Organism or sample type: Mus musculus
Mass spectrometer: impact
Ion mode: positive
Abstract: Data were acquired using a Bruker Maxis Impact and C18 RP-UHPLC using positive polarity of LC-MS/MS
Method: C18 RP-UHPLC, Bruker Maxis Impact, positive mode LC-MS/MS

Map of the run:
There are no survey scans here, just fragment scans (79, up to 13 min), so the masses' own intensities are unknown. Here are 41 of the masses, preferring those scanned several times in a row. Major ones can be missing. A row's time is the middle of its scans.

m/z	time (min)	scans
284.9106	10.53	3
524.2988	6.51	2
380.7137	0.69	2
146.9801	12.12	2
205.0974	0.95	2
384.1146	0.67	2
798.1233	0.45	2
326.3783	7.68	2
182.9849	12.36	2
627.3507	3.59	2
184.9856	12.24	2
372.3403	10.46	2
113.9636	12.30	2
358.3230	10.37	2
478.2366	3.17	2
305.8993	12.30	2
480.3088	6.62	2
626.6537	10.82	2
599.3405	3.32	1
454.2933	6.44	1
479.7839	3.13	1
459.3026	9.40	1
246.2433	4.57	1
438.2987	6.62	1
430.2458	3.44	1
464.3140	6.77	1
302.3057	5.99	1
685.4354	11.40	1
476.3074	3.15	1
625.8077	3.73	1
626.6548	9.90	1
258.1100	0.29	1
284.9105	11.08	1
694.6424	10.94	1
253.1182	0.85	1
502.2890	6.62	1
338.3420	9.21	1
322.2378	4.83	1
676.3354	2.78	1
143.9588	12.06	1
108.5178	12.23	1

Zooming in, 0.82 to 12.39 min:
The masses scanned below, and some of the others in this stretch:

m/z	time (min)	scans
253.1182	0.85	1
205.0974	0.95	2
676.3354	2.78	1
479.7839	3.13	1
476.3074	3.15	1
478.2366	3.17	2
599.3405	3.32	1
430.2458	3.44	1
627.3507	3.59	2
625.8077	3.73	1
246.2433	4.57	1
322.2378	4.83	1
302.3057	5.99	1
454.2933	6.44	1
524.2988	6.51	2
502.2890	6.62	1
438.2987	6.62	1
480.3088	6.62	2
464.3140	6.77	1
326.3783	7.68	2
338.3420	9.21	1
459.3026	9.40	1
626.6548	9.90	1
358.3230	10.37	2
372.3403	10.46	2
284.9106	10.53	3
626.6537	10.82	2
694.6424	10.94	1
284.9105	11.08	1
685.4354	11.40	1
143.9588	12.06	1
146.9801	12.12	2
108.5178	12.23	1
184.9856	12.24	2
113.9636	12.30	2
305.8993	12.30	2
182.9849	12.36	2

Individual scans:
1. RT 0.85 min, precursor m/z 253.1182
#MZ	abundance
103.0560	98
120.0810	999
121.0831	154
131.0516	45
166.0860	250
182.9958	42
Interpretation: Tentatively Ser-phe, NC(CO)C(=O)NC(Cc1ccccc1)C(=O)O or a related isomer (C12H16N2O4, [M+H]+). (p = 0.68) Class: Carboxylic acids and derivatives.

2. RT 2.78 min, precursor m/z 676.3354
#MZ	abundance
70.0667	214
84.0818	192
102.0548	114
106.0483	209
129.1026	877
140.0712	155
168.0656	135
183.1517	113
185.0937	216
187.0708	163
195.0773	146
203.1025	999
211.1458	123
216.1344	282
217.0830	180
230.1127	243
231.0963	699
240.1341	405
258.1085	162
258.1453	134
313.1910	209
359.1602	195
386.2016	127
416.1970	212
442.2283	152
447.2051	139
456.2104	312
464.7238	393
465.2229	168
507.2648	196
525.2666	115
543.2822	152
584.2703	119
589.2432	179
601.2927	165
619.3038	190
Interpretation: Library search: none. Formula: undetermined. Fragments with one fitting formula: 168.0656 C8H10NO3+, 129.1026 C6H13N2O+, 102.0548 C4H8NO2+.

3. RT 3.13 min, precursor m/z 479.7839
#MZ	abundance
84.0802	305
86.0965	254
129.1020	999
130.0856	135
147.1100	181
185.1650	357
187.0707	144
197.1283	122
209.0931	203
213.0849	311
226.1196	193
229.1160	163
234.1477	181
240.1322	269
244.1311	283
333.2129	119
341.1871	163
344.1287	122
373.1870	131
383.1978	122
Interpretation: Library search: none. Formula: undetermined. Fragments with one fitting formula: 129.1020 C6H13N2O+, 86.0965 C5H12N+, 84.0802 C5H10N+.

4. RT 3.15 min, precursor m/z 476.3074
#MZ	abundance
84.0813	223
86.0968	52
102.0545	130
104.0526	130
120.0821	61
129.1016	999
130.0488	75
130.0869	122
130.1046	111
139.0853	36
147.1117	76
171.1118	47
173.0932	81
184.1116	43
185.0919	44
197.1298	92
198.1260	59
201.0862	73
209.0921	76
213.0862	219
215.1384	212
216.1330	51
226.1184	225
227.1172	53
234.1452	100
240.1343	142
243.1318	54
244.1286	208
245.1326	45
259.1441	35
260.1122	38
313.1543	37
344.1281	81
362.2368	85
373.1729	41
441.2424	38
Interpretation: Ion formula probably C21H42N5O7+. (p = 0.54)

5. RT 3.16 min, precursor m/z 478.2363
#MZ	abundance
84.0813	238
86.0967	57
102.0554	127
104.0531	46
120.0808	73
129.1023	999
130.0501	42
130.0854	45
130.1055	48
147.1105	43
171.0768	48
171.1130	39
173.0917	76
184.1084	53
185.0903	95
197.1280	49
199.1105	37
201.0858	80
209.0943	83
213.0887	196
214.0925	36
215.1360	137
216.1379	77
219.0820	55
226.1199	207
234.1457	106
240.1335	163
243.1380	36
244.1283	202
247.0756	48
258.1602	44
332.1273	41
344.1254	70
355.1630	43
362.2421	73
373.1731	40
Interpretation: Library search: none. Formula: undetermined. Fragments with one fitting formula: 173.0917 C7H13N2O3+, 129.1023 C6H13N2O+, 120.0808 C8H10N+, 102.0554 C4H8NO2+, 84.0813 C5H10N+.

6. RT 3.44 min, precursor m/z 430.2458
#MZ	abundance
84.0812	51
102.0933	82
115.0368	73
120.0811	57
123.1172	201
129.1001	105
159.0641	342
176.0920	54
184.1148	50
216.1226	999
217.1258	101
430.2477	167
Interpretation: Likely COC(=O)CCC(=O)OCCN1C(C)(C)CC(OC(=O)CCC(=O)OC)CC1(C)C (C21H35NO8, [M+H]+). (p = 0.77). Class: Carboxylic acids and derivatives.
Structure candidates for C21H35NO8 [M+H]+, most likely first: COC(=O)CCC(=O)OCCN1C(C)(C)CC(OC(=O)CCC(=O)OC)CC1(C)C (77%); none of these (23%)

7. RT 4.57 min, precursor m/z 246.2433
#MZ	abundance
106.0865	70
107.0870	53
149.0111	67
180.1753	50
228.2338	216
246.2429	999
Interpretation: Composition C14H32NO2+; not identified further.

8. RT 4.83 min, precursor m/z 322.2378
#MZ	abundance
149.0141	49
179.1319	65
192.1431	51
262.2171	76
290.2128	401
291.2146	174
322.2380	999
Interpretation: Composition C19H32NO3+; not identified further. This scan alone may not settle the call.

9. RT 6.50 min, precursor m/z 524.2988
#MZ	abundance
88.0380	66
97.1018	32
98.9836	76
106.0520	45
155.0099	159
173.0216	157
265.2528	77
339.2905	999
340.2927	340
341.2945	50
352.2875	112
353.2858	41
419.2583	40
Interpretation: Composition C24H47NO9P+; not identified further. This scan alone may not settle the call.

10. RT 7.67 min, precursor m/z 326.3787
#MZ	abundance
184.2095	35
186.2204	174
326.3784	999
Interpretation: Likely Didecyl-dimethylammonium, CCCCCCCCCC[N+](C)(C)CCCCCCCCCC or a close isomer (C22H48N, [M]+). This scan alone may not settle the call. (p = 0.76)

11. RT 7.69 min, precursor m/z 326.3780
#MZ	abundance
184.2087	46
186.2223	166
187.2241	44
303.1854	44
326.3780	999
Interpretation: Tentatively Didecyl-dimethylammonium, CCCCCCCCCC[N+](C)(C)CCCCCCCCCC or a related isomer (C22H48N, [M]+). (p = 0.60) Class: Organonitrogen compounds. This scan alone may not settle the call.

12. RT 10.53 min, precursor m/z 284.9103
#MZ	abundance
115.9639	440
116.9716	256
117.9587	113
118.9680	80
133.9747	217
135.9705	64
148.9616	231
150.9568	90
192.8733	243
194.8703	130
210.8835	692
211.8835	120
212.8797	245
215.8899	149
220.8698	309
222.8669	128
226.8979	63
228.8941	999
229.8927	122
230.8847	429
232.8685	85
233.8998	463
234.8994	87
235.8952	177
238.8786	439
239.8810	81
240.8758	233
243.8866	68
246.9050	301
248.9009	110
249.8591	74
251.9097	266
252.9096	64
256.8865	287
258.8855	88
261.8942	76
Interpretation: Reads as inorganic or metal-containing ion. (p = 0.80)

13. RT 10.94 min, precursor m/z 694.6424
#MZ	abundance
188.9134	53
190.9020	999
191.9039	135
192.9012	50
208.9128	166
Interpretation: Reads as inorganic or metal-containing ion. (p = 0.80)

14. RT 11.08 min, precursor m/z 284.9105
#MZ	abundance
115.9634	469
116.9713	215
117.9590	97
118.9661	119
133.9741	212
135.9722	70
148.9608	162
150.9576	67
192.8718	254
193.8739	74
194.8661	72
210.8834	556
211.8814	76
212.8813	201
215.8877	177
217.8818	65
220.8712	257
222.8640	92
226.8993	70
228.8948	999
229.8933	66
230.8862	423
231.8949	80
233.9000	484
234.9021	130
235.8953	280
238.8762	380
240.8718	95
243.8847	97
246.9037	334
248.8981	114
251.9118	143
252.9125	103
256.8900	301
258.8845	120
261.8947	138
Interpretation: Reads as inorganic or metal-containing ion. (p = 0.80)

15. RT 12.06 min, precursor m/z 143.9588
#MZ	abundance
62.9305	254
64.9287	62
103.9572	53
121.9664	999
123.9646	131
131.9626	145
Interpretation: Reads as inorganic or metal-containing ion. (p = 0.80)

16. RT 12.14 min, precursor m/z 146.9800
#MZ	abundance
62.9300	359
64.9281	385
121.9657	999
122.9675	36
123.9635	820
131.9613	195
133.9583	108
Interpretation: Reads as inorganic or metal-containing ion. (p = 0.80)

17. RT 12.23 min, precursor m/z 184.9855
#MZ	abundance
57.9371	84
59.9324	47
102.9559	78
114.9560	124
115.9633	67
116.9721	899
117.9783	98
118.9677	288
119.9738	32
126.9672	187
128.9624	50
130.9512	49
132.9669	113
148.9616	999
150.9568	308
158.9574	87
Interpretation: Reads as inorganic or metal-containing ion. (p = 0.80)

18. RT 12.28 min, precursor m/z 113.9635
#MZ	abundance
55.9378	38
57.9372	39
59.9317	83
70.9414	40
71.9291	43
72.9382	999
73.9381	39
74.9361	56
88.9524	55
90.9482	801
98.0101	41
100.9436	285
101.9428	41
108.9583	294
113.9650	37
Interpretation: Reads as inorganic or metal-containing ion. (p = 0.80)

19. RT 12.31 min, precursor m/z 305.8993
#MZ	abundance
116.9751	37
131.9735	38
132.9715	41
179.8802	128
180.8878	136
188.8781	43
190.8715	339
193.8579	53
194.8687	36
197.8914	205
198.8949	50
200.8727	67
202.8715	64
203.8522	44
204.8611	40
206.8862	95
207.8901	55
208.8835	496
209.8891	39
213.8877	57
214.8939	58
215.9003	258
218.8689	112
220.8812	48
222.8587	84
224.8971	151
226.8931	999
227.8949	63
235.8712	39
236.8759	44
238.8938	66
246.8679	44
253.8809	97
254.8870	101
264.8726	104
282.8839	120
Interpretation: Reads as inorganic or metal-containing ion. (p = 0.80)

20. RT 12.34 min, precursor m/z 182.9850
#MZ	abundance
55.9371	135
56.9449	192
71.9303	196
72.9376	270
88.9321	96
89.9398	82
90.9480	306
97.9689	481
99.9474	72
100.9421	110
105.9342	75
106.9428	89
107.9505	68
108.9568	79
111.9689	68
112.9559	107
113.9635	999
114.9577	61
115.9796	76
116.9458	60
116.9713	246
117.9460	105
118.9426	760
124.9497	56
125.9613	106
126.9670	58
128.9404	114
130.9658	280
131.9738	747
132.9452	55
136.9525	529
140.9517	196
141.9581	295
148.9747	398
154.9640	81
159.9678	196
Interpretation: Reads as inorganic or metal-containing ion. (p = 0.80)

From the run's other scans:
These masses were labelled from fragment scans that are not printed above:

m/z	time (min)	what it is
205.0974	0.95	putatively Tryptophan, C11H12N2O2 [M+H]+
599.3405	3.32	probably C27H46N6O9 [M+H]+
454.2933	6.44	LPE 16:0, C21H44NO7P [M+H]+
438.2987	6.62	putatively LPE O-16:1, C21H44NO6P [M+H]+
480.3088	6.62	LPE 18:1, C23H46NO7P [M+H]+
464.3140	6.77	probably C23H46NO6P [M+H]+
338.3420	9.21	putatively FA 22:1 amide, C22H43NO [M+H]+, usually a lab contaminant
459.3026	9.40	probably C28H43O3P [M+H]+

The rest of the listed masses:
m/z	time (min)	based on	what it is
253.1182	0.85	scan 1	tentatively Ser-phe or an isomer, C12H16N2O4 [M+H]+
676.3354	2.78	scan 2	unknown
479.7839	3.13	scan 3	unknown
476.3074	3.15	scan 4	tentatively C21H42N5O7+
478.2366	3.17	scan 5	unknown
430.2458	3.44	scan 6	likely COC(=O)CCC(=O)OCCN1C(C)(C)CC(OC(=O)CCC(=O)OC)CC1(C)C, C21H35NO8 [M+H]+, usually a lab contaminant
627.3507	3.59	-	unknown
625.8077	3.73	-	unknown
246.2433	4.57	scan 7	probably C14H32NO2+
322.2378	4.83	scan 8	probably C19H32NO3+
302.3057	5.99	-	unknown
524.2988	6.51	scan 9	probably C24H47NO9P+
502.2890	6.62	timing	probably [M+Na]+ of the molecule that gives 480.3088 (LPE 18:1)
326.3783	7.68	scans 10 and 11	likely Didecyl-dimethylammonium or an isomer, C22H48N [M]+, usually a lab contaminant
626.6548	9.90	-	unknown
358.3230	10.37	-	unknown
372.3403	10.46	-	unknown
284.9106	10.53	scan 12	probably an inorganic or metal-containing ion
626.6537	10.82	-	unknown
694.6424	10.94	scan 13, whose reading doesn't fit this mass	unknown
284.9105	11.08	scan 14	probably an inorganic or metal-containing ion
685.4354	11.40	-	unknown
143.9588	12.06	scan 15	probably an inorganic or metal-containing ion
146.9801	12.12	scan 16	probably an inorganic or metal-containing ion
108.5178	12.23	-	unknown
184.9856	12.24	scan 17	probably an inorganic or metal-containing ion
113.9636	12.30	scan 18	probably an inorganic or metal-containing ion
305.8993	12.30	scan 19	probably an inorganic or metal-containing ion
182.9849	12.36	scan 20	probably an inorganic or metal-containing ion

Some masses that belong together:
- At 6.62 min, 2 masses probably come from one molecule, LPE 18:1 (C23H46NO7P): 480.3088 [M+H]+ and 502.2890 [M+Na]+.